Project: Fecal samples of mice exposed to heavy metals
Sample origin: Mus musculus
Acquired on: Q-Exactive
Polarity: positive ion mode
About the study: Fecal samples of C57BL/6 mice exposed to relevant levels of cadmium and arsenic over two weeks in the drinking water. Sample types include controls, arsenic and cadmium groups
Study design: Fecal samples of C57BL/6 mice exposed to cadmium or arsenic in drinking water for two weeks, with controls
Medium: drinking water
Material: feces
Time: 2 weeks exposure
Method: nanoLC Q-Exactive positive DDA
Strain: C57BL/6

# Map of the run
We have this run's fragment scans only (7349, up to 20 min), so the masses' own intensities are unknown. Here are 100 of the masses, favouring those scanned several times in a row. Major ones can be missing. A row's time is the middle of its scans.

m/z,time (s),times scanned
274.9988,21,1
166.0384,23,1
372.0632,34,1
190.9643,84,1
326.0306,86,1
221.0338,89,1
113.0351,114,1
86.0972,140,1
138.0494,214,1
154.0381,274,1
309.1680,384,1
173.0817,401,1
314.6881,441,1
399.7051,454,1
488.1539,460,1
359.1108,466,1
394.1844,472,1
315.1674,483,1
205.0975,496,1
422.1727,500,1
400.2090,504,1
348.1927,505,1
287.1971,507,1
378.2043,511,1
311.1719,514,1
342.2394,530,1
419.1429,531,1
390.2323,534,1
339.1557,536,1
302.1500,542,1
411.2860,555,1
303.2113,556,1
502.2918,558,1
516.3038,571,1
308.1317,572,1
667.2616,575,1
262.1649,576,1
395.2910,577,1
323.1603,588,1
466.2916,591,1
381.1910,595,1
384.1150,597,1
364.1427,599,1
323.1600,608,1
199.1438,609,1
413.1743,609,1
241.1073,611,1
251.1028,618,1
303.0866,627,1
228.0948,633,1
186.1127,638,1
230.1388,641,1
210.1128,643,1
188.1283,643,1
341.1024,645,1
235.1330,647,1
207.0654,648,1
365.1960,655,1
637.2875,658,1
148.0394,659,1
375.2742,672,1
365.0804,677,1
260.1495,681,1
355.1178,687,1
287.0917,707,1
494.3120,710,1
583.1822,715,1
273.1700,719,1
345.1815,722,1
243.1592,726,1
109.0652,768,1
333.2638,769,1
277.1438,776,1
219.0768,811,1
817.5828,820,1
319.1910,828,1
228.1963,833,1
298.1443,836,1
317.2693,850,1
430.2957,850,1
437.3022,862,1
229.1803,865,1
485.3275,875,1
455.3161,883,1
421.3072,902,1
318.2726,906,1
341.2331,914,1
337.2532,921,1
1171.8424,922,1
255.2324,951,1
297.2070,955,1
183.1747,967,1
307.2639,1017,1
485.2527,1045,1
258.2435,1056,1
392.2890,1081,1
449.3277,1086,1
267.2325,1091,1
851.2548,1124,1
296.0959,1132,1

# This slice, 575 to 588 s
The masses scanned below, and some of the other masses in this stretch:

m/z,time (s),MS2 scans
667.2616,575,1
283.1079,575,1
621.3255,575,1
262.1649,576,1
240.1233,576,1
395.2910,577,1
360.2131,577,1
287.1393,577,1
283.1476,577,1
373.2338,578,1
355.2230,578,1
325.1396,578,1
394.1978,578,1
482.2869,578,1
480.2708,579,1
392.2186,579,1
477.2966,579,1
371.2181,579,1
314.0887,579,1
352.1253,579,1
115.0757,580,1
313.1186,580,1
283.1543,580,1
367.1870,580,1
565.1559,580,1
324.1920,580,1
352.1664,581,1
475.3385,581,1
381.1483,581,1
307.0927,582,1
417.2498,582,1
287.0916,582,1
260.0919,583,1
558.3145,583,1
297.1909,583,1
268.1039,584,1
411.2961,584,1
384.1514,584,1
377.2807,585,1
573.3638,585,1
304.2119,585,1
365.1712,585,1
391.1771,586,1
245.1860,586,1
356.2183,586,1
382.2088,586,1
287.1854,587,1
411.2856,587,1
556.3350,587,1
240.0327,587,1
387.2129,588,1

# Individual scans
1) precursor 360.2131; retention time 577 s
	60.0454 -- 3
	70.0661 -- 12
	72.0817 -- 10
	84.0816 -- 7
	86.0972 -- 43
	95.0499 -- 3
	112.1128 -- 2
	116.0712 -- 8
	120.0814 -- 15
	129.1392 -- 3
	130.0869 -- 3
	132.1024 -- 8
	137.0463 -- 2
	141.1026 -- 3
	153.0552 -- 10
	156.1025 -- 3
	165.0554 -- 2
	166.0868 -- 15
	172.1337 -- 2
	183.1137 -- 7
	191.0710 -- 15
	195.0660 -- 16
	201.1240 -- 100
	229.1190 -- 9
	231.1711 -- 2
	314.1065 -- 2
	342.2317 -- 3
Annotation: Likely formula C16H29N3O6 ([M+H]+, ion C16H30N3O6+). Estimated probability 0.90. Class: Polypeptides. This scan alone may not settle the call.
Annotated peaks: 70.0661 C4H8N+; 72.0817 C4H10N+; 84.0816 C5H10N+; 86.0972 C5H12N+; 116.0712 C5H10NO2+; 120.0814 C8H10N+; 132.1024 C6H14NO2+; 153.0552 C8H9O3+; 166.0868 C9H12NO2+; 183.1137 C9H15N2O2+; 191.0710 C11H11O3+; 195.0660 C10H11O4+; 201.1240 C9H17N2O3+; 229.1190 C10H17N2O4+
Structure candidates for C16H29N3O6 [M+H]+, most likely first: Asp-Ile-Ile, CCC(C)C(NC(=O)C(NC(=O)C(N)CC(=O)O)C(C)CC)C(=O)O 0.09; Asp-Leu-Ile, CCC(C)C(NC(=O)C(CC(C)C)NC(=O)C(N)CC(=O)O)C(=O)O 0.06; Asp-Leu-Leu, CC(C)CC(NC(=O)C(CC(C)C)NC(=O)C(N)CC(=O)O)C(=O)O 0.06; Asp-Ile-Leu, CCC(C)C(NC(=O)C(N)CC(=O)O)C(=O)NC(CC(C)C)C(=O)O 0.06; none of these 0.73

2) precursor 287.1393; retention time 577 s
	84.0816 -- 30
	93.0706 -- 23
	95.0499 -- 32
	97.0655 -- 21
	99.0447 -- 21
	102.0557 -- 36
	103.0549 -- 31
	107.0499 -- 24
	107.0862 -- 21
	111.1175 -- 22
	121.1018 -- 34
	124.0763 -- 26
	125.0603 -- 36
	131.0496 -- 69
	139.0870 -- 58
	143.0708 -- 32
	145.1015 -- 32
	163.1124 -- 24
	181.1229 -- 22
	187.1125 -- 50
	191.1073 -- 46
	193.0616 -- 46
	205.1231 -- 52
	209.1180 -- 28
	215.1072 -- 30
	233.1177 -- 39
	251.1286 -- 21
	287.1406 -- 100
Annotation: Likely formula C16H18N2O3 ([M+H]+, ion C16H19N2O3+). Estimated probability 0.81.
Annotated peaks: 84.0816 C5H10N+; 93.0706 C7H9+; 95.0499 C6H7O+; 97.0655 C6H9O+; 99.0447 C5H7O2+; 102.0557 C4H8NO2+; 103.0549 C8H7+; 107.0499 C7H7O+; 107.0862 C8H11+; 111.1175 C8H15+; 121.1018 C9H13+; 124.0763 C7H10NO+; 125.0603 C7H9O2+; 131.0496 C9H7O+; 139.0870 C7H11N2O+; 143.0708 C7H11O3+; 145.1015 C11H13+; 163.1124 C11H15O+; 187.1125 C13H15O+; 191.1073 C12H15O2+; 193.0616 C9H9N2O3+; 205.1231 C13H17O2+; 209.1180 C12H17O3+; 215.1072 C14H15O2+; 233.1177 C14H17O3+; 287.1406 C16H19N2O3+ (precursor)

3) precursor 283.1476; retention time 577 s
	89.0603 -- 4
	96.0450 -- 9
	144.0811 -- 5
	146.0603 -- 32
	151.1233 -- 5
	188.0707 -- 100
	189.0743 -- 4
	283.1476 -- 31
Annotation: Low-mass fragments fit 96.0450 C5H6NO+. Formula candidates: C14H23N2O2S+ 0.22.

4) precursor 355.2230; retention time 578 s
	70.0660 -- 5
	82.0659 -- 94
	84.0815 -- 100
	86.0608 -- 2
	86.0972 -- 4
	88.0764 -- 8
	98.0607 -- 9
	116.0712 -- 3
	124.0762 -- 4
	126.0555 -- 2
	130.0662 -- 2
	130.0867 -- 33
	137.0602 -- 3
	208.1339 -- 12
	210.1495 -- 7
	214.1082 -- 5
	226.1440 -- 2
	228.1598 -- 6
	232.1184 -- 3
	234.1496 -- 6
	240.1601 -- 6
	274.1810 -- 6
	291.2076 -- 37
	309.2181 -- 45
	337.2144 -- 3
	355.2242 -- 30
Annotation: Composition C18H31N2O5+; not identified further. This scan alone may not settle the call. Estimated probability 0.97.
Annotated peaks: 70.0660 C4H8N+; 82.0659 C5H8N+; 84.0815 C5H10N+; 86.0972 C5H12N+; 88.0764 C4H10NO+; 98.0607 C5H8NO+; 124.0762 C7H10NO+; 130.0867 C6H12NO2+; 208.1339 C12H18NO2+; 210.1495 C12H20NO2+; 214.1082 C10H16NO4+; 228.1598 C12H22NO3+; 234.1496 C14H20NO2+; 240.1601 C13H22NO3+; 274.1810 C17H24NO2+; 291.2076 C17H27N2O2+; 309.2181 C17H29N2O3+; 355.2242 C18H31N2O5+ (precursor)

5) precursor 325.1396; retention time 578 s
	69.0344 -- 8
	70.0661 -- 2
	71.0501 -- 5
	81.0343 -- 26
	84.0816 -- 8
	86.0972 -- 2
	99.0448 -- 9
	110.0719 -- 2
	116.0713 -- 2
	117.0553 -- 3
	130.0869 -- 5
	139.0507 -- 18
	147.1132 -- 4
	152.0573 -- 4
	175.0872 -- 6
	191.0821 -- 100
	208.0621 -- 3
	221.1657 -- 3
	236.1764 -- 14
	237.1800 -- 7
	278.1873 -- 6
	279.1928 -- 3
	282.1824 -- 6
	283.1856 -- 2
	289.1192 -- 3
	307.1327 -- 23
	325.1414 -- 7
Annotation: Likely Quinoxalinedione + 2Methyl +, Cc1cc2[nH]c(=O)c(=O)n(CC(O)C(O)C(O)CO)c2cc1C (C15H20N2O6, [M+H]+). Estimated probability 0.80.
Annotated peaks: 69.0344 C4H5O+; 71.0501 C4H7O+; 81.0343 C5H5O+; 84.0816 C5H10N+; 99.0448 C5H7O2+; 130.0869 C6H12NO2+; 139.0507 C6H7N2O2+; 175.0872 C10H11N2O+; 191.0821 C10H11N2O2+; 325.1414 C15H21N2O6+ (precursor)
Structure candidates for C15H20N2O6 [M+H]+, most likely first: Quinoxalinedione + 2Methyl +, Cc1cc2[nH]c(=O)c(=O)n(CC(O)C(O)C(O)CO)c2cc1C 0.80; none of these 0.20

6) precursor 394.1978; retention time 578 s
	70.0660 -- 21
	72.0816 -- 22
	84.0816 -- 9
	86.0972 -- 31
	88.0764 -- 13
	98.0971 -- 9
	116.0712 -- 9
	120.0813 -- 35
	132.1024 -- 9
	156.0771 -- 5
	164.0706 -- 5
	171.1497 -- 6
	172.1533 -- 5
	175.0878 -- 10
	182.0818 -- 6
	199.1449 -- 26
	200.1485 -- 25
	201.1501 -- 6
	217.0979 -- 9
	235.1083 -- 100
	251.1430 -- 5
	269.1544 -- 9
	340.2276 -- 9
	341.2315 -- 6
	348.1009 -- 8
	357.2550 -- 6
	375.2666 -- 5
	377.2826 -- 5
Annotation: Tentatively Asp-Leu-Phe, CC(C)CC(NC(=O)C(N)CC(=O)O)C(=O)NC(Cc1ccccc1)C(=O)O or a related isomer (C19H27N3O6, [M+H]+). Estimated probability 0.51. Class: Polypeptides.
Annotated peaks: 70.0660 C4H8N+; 72.0816 C4H10N+; 84.0816 C5H10N+; 86.0972 C5H12N+; 88.0764 C4H10NO+; 98.0971 C6H12N+; 116.0712 C5H10NO2+; 120.0813 C8H10N+; 132.1024 C6H14NO2+; 156.0771 C6H10N3O2+; 164.0706 C9H10NO2+; 171.1497 C9H19N2O+; 175.0878 C10H11N2O+; 182.0818 C9H12NO3+; 199.1449 C10H19N2O2+; 217.0979 C12H13N2O2+; 235.1083 C12H15N2O3+; 269.1544 C18H21O2+

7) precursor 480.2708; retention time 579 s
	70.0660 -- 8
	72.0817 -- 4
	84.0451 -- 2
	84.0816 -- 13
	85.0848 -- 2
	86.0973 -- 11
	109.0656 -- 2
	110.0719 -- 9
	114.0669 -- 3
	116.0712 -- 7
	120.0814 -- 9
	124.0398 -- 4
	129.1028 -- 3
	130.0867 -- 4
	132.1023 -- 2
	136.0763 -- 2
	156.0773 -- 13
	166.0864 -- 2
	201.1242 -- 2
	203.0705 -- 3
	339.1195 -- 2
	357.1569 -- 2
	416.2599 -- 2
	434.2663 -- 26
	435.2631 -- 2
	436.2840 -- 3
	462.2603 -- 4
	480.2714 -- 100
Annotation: Neutral losses: H2O to 462.2603, CO2 to 436.2840, CH2O2 to 434.2663. Formula candidates: C24H38N3O7+ 0.63. The first would be C24H37N3O7 as [M+H]+. If C24H38N3O7+: fragment formulas: 462.2603 C24H36N3O6+, 436.2840 C23H38N3O5+, 434.2663 C23H36N3O5+, 339.1195 C15H19N2O7+, 203.0705 C12H11O3+, 201.1242 C9H17N2O3+, 166.0864 C9H12NO2+, 156.0773 C6H10N3O2+, 136.0763 C8H10NO+, 132.1023 C6H14NO2+, 130.0867 C6H12NO2+, 129.1028 C6H13N2O+, 124.0398 C6H6NO2+, 120.0814 C8H10N+, 116.0712 C5H10NO2+, 114.0669 C4H8N3O+, 110.0719 C5H8N3+, 109.0656 C7H9O+, 86.0973 C5H12N+, 84.0816 C5H10N+, 84.0451 C4H6NO+, 72.0817 C4H10N+, 70.0660 C4H8N+.

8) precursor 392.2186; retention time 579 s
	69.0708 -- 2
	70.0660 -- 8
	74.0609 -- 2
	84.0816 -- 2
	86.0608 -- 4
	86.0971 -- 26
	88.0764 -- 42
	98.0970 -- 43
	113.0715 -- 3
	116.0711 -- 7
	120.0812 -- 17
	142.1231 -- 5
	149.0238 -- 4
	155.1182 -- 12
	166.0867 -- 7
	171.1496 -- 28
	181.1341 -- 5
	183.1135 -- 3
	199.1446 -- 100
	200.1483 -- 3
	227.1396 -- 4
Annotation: Ion formula probably C20H30N3O5+. Estimated probability 0.62.
Annotated peaks: 70.0660 C4H8N+; 86.0608 C4H8NO+; 86.0971 C5H12N+; 88.0764 C4H10NO+; 98.0970 C6H12N+; 116.0711 C5H10NO2+; 120.0812 C8H10N+; 142.1231 C8H16NO+; 149.0238 C8H5O3+; 155.1182 C8H15N2O+; 166.0867 C9H12NO2+; 171.1496 C9H19N2O+; 181.1341 C10H17N2O+; 199.1446 C10H19N2O2+; 227.1396 C11H19N2O3+

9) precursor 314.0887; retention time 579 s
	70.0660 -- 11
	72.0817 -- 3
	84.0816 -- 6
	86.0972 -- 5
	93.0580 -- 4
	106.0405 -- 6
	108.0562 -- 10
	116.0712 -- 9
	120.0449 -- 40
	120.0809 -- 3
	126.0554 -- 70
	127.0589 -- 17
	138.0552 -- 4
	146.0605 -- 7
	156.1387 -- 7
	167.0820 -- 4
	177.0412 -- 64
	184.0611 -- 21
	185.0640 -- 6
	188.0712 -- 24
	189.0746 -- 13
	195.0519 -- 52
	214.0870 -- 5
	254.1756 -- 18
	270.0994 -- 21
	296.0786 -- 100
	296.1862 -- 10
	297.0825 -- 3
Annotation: Tentatively 4-[(2,4-dioxo-1H-pteridin-6-yl)methylamino]benzoic acid, O=C(O)c1ccc(NCc2cnc3[nH]c(=O)[nH]c(=O)c3n2)cc1 (C14H11N5O4, [M+H]+). Estimated probability 0.60. Class: Pteridines and derivatives.
Annotated peaks: 106.0405 C5H4N3+; 108.0562 C5H6N3+; 120.0449 C7H6NO+; 126.0554 C6H8NO2+; 146.0605 C9H8NO+; 177.0412 C7H5N4O2+; 188.0712 C11H10NO2+; 195.0519 C7H7N4O3+; 270.0994 C13H12N5O2+; 296.0786 C14H10N5O3+
Structure candidates for C14H11N5O4 [M+H]+, most likely first: 4-[(2,4-dioxo-1H-pteridin-6-yl)methylamino]benzoic acid, O=C(O)c1ccc(NCc2cnc3[nH]c(=O)[nH]c(=O)c3n2)cc1 0.60; none of these 0.40

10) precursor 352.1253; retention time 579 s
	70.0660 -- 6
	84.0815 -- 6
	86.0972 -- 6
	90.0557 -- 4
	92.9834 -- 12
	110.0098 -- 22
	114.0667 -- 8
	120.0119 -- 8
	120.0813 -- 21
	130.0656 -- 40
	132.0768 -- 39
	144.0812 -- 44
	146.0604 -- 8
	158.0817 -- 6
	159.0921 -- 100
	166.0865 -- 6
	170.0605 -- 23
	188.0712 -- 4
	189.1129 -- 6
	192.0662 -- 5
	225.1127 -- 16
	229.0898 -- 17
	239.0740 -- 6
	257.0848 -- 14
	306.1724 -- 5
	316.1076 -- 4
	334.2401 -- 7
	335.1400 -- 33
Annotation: Ion formula probably C13H22NO10+. The call may need more than this one scan.

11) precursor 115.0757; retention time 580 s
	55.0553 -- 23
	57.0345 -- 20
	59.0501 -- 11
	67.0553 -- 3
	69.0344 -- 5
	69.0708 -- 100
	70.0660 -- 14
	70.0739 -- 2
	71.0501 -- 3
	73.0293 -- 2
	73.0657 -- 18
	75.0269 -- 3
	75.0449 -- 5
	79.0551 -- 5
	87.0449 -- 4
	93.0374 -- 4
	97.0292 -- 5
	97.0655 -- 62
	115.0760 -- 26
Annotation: Neutral losses: H2O to 97.0655, C2H2O to 73.0657, CH2O2 to 69.0708, C2H4O2 to 55.0553. Low-mass fragments fit 97.0655 C6H9O+, 75.0449 C3H7O2+, 73.0657 C4H9O+, 70.0660 C4H8N+, 69.0708 C5H9+, 59.0501 C3H7O+, 57.0345 C3H5O+, 55.0553 C4H7+.

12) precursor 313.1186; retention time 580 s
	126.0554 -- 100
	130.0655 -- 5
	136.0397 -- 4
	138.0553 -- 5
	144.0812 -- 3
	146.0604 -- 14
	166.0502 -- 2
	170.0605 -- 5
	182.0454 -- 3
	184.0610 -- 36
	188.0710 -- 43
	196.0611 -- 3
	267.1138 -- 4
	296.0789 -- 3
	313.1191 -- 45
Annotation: Tentatively Calipyridone C, Cc1cc(O)cc(=O)n1C(Cc1c[nH]c2ccccc12)C(=O)O (C17H16N2O4, [M+H]+). Estimated probability 0.52.
Annotated peaks: 126.0554 C6H8NO2+; 130.0655 C9H8N+; 136.0397 C7H6NO2+; 138.0553 C7H8NO2+; 146.0604 C9H8NO+; 170.0605 C11H8NO+; 184.0610 C8H10NO4+; 188.0710 C11H10NO2+; 313.1191 C17H17N2O4+ (precursor)
Structure candidates for C17H16N2O4 [M+H]+, most likely first: Calipyridone C, Cc1cc(O)cc(=O)n1C(Cc1c[nH]c2ccccc12)C(=O)O 0.52; none of these 0.48

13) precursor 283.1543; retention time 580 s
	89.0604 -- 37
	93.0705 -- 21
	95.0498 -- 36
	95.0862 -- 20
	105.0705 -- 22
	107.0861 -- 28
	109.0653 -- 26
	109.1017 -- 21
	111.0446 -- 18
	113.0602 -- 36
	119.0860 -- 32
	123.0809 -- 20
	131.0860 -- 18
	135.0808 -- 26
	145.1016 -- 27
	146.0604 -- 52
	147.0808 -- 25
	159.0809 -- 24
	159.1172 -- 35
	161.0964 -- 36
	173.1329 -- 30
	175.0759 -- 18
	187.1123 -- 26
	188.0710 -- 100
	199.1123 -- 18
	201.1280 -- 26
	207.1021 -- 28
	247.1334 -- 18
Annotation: Likely formula C15H22O5 ([M+H]+, ion C15H23O5+). Estimated probability 0.80.
Annotated peaks: 89.0604 C4H9O2+; 93.0705 C7H9+; 95.0498 C6H7O+; 95.0862 C7H11+; 105.0705 C8H9+; 107.0861 C8H11+; 109.0653 C7H9O+; 109.1017 C8H13+; 111.0446 C6H7O2+; 113.0602 C6H9O2+; 119.0860 C9H11+; 123.0809 C8H11O+; 131.0860 C10H11+; 135.0808 C9H11O+; 145.1016 C11H13+; 147.0808 C10H11O+; 159.1172 C12H15+; 161.0964 C11H13O+; 173.1329 C13H17+; 187.1123 C13H15O+; 199.1123 C14H15O+; 201.1280 C14H17O+; 207.1021 C12H15O3+; 247.1334 C15H19O3+
Structure candidates for C15H22O5 [M+H]+, most likely first: artemisinin, CC1CCC2C(C)C(=O)OC3OC4(C)CCC1C32OO4 0.16; CC(C=CC1(O)C2(C)COC1(C)CC(O)C2)=CC(=O)O 0.08; none of these 0.76

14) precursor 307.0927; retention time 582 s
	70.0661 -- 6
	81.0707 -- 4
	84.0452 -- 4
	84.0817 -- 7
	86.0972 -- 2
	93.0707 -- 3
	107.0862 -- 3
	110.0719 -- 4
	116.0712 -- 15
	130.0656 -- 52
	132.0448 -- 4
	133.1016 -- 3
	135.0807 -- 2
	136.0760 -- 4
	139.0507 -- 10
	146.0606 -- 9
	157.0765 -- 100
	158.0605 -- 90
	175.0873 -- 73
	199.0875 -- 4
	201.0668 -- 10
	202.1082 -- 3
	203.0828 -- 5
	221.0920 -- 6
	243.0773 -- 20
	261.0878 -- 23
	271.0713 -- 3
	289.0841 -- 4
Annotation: Likely formula C14H14N2O6 ([M+H]+, ion C14H15N2O6+). Estimated probability 0.96.
Annotated peaks: 70.0661 C4H8N+; 84.0452 C4H6NO+; 84.0817 C5H10N+; 116.0712 C5H10NO2+; 130.0656 C9H8N+; 132.0448 C8H6NO+; 136.0760 C8H10NO+; 139.0507 C6H7N2O2+; 146.0606 C9H8NO+; 157.0765 C10H9N2+; 158.0605 C10H8NO+; 175.0873 C10H11N2O+; 199.0875 C12H11N2O+; 201.0668 C11H9N2O2+; 203.0828 C11H11N2O2+; 243.0773 C13H11N2O3+; 261.0878 C13H13N2O4+

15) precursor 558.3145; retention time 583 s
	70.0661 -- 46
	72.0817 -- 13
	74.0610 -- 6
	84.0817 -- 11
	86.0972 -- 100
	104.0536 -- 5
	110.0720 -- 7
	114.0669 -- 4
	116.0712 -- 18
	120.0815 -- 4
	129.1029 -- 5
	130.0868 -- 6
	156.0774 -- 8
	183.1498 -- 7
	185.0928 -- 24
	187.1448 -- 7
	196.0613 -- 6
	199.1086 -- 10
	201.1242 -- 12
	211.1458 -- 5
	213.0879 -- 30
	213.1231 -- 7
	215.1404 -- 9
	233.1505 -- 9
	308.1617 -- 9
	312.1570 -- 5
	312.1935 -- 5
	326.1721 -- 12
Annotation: Ion formula probably C25H44N5O9+. Estimated probability 0.61.
Annotated peaks: 70.0661 C4H8N+; 72.0817 C4H10N+; 74.0610 C3H8NO+; 84.0817 C5H10N+; 86.0972 C5H12N+; 110.0720 C5H8N3+; 114.0669 C4H8N3O+; 116.0712 C5H10NO2+; 120.0815 C8H10N+; 129.1029 C6H13N2O+; 130.0868 C6H12NO2+; 156.0774 C6H10N3O2+; 183.1498 C10H19N2O+; 185.0928 C8H13N2O3+; 187.1448 C9H19N2O2+; 196.0613 C9H10NO4+; 199.1086 C9H15N2O3+; 201.1242 C9H17N2O3+; 211.1458 C11H19N2O2+; 213.0879 C9H13N2O4+; 215.1404 C10H19N2O3+; 233.1505 C10H21N2O4+; 308.1617 C15H22N3O4+; 312.1570 C14H22N3O5+; 312.1935 C15H26N3O4+; 326.1721 C15H24N3O5+
Structure candidates for C25H43N5O9 [M+H]+, most likely first: CCC(C)C(NC(=O)C(CC(=O)O)NC(=O)C(CC(C)C)NC(=O)C1CCCN1C(=O)C(N)C(C)O)C(=O)O 0.04; CC(C)CC(NC(=O)C(NC(=O)C1CCCN1C(=O)C(N)C(C)C)C(C)O)C(=O)NC(CCC(=O)O)C(=O)O 0.04; CC(C)CC(N)C(=O)NC(C(=O)NC(CCC(=O)O)C(=O)NC(C(=O)N1CCCC1C(=O)O)C(C)O)C(C)C (in silico) 0.04; none of these 0.88

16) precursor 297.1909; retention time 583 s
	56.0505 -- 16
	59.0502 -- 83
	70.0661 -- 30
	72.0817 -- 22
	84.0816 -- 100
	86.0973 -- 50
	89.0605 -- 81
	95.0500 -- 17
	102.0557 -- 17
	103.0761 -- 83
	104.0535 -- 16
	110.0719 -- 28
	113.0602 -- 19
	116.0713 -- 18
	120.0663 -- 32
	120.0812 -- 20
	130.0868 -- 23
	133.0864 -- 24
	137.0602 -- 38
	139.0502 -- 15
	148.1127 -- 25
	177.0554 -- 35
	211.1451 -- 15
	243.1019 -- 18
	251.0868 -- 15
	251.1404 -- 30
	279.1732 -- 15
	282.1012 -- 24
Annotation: Low-mass fragments fit 148.1127 C10H14N+, 139.0502 C6H7N2O2+, 120.0812 C8H10N+, 120.0663 C4H10NO3+, 116.0713 C5H10NO2+, 110.0719 C5H8N3+, 103.0761 C5H11O2+, 102.0557 C4H8NO2+, 95.0500 C6H7O+, 89.0605 C4H9O2+, 86.0973 C5H12N+, 84.0816 C5H10N+, 72.0817 C4H10N+, 70.0661 C4H8N+, 59.0502 C3H7O+, 56.0505 C3H6N+.

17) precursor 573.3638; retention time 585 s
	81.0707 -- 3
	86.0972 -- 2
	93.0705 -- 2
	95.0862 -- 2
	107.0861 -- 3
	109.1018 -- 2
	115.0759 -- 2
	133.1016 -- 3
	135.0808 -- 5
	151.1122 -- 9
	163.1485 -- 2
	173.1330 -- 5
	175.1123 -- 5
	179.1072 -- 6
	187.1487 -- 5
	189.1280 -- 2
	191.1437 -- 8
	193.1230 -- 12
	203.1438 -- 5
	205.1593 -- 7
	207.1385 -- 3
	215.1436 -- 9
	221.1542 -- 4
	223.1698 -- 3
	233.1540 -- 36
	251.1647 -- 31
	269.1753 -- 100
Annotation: Composition C30H53O10+; not identified further. Estimated probability 0.95.
Annotated peaks: 135.0808 C9H11O+; 151.1122 C10H15O+; 173.1330 C13H17+; 175.1123 C12H15O+; 179.1072 C11H15O2+; 187.1487 C14H19+; 191.1437 C13H19O+; 193.1230 C12H17O2+; 203.1438 C14H19O+; 205.1593 C14H21O+; 215.1436 C15H19O+; 233.1540 C15H21O2+; 251.1647 C15H23O3+; 269.1753 C15H25O4+

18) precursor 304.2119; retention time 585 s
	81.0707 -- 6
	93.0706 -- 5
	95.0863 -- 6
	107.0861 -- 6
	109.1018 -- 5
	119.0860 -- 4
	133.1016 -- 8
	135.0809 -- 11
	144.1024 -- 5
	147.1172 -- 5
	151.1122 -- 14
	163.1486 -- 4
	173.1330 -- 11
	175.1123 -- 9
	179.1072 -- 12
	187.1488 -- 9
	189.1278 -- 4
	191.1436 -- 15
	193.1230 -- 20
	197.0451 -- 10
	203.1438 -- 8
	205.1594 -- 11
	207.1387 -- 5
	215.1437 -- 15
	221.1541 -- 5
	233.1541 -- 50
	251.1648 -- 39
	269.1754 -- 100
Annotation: Likely formula C15H26O5 ([M+NH4]+, ion C15H30NO5+). Estimated probability 0.98.
Annotated peaks: 81.0707 C6H9+; 93.0706 C7H9+; 95.0863 C7H11+; 107.0861 C8H11+; 109.1018 C8H13+; 119.0860 C9H11+; 133.1016 C10H13+; 135.0809 C9H11O+; 147.1172 C11H15+; 151.1122 C10H15O+; 163.1486 C12H19+; 173.1330 C13H17+; 175.1123 C12H15O+; 187.1488 C14H19+; 189.1278 C13H17O+; 191.1436 C13H19O+; 193.1230 C12H17O2+; 203.1438 C14H19O+; 205.1594 C14H21O+; 207.1387 C13H19O2+; 215.1437 C15H19O+; 221.1541 C14H21O2+; 233.1541 C15H21O2+; 251.1648 C15H23O3+; 269.1754 C15H25O4+

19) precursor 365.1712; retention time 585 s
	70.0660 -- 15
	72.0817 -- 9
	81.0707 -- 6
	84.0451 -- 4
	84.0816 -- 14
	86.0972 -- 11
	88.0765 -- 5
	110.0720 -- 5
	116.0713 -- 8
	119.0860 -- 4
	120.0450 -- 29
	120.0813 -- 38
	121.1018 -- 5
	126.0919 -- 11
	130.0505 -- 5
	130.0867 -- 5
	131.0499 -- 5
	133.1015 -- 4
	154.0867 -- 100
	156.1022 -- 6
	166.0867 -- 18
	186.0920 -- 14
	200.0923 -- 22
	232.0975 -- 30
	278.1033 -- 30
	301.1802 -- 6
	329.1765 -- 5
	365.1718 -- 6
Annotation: Likely formula C18H24N2O6 ([M+H]+, ion C18H25N2O6+). Estimated probability 0.94.
Annotated peaks: 70.0660 C4H8N+; 72.0817 C4H10N+; 81.0707 C6H9+; 84.0451 C4H6NO+; 84.0816 C5H10N+; 86.0972 C5H12N+; 88.0765 C4H10NO+; 116.0713 C5H10NO2+; 119.0860 C9H11+; 120.0450 C7H6NO+; 120.0813 C8H10N+; 121.1018 C9H13+; 126.0919 C7H12NO+; 130.0505 C5H8NO3+; 130.0867 C6H12NO2+; 131.0499 C9H7O+; 133.1015 C10H13+; 154.0867 C8H12NO2+; 156.1022 C8H14NO2+; 166.0867 C9H12NO2+; 186.0920 C12H12NO+; 200.0923 C9H14NO4+; 232.0975 C13H14NO3+; 278.1033 C14H16NO5+; 365.1718 C18H25N2O6+ (precursor)
Structure candidates for C18H24N2O6 [M+H]+, most likely first: CC(C)C(=O)NC(CCC(=O)NC(Cc1ccccc1)C(=O)O)C(=O)O (in silico) 0.16; CCCC(=O)NC(CCC(=O)NC(Cc1ccccc1)C(=O)O)C(=O)O (in silico) 0.06; none of these 0.78

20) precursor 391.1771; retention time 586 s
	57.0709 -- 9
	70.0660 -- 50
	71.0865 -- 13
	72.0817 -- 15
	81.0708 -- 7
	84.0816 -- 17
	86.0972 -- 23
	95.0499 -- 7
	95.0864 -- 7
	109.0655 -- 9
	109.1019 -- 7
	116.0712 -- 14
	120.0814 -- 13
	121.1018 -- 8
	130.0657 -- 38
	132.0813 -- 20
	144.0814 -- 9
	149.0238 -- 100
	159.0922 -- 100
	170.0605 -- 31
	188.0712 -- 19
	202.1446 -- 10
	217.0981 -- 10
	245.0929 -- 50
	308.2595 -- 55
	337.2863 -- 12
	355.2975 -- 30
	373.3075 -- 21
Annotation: Tentatively H-trp-trp-oh, NC(Cc1c[nH]c2ccccc12)C(=O)NC(Cc1c[nH]c2ccccc12)C(=O)O or a related isomer (C22H22N4O3, [M+H]+). Estimated probability 0.63.
Annotated peaks: 57.0709 C4H9+; 70.0660 C4H8N+; 71.0865 C5H11+; 72.0817 C4H10N+; 81.0708 C6H9+; 84.0816 C5H10N+; 86.0972 C5H12N+; 95.0499 C6H7O+; 95.0864 C7H11+; 109.0655 C7H9O+; 109.1019 C8H13+; 116.0712 C5H10NO2+; 120.0814 C8H10N+; 121.1018 C9H13+; 130.0657 C9H8N+; 132.0813 C9H10N+; 144.0814 C10H10N+; 149.0238 C8H5O3+; 159.0922 C10H11N2+; 170.0605 C11H8NO+; 188.0712 C11H10NO2+; 217.0981 C12H13N2O2+; 245.0929 C13H13N2O3+
Structure candidates for C22H22N4O3 [M+H]+, most likely first: H-trp-trp-oh, NC(Cc1c[nH]c2ccccc12)C(=O)NC(Cc1c[nH]c2ccccc12)C(=O)O 0.41; none of these 0.59

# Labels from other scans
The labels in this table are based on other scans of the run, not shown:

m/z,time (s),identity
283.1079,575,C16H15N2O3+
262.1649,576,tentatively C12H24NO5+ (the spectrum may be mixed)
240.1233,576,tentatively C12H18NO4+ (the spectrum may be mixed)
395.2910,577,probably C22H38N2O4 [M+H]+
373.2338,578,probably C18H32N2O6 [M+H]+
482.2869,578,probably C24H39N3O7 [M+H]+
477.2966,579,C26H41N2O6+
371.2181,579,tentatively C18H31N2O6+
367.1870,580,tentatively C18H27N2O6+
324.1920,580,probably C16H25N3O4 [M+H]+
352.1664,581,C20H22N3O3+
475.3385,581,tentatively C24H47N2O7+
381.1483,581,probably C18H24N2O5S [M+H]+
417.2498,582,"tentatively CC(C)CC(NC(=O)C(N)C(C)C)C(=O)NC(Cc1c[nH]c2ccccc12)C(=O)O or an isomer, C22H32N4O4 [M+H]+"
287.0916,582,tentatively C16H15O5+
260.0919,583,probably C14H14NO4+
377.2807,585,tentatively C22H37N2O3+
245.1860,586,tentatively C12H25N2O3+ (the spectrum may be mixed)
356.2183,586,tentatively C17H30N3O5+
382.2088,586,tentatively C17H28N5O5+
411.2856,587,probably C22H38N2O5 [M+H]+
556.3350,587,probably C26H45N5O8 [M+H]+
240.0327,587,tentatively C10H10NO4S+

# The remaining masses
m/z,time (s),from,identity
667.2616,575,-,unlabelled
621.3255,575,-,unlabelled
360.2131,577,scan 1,probably C16H29N3O6 [M+H]+
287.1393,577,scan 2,probably C16H18N2O3 [M+H]+
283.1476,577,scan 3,unlabelled
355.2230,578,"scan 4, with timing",probably [M+H-H2O]+ of the molecule that gives 373.2338 (C18H32N2O6)
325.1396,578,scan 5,"likely Quinoxalinedione + 2Methyl +, C15H20N2O6 [M+H]+"
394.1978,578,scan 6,"tentatively Asp-Leu-Phe or an isomer, C19H27N3O6 [M+H]+"
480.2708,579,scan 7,unlabelled
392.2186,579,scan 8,tentatively C20H30N3O5+
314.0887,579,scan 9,"tentatively 4-[(2,4-dioxo-1H-pteridin-6-yl)methylamino]benzoic acid, C14H11N5O4 [M+H]+"
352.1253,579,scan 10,tentatively C13H22NO10+
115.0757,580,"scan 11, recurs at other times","unlabelled (perhaps background, or a peak's tail)"
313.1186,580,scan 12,"tentatively Calipyridone C, C17H16N2O4 [M+H]+"
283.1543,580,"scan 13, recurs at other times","probably C15H22O5 [M+H]+ (perhaps background, or a peak's tail)"
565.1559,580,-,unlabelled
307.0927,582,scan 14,probably C14H14N2O6 [M+H]+
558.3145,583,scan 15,tentatively C25H44N5O9+
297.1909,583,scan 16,unlabelled
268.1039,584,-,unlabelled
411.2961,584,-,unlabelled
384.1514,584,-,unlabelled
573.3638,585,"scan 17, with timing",probably [2M+H]+ of the molecule that gives 304.2119 (C15H26O5)
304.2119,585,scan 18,probably C15H26O5 [M+NH4]+
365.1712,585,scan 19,probably C18H24N2O6 [M+H]+
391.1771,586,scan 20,"tentatively H-trp-trp-oh or an isomer, C22H22N4O3 [M+H]+"
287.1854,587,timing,probably [M+H]+ of the molecule that gives 304.2119 (C15H26O5)
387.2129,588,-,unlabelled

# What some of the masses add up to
- At 578 s, 2 masses probably come from one molecule, C18H32N2O6: 373.2338 [M+H]+ and 355.2230 [M+H-H2O]+.
- At 585 s, 3 masses probably come from one molecule, C15H26O5: 304.2119 [M+NH4]+, 287.1854 [M+H]+ and 573.3638 [2M+H]+.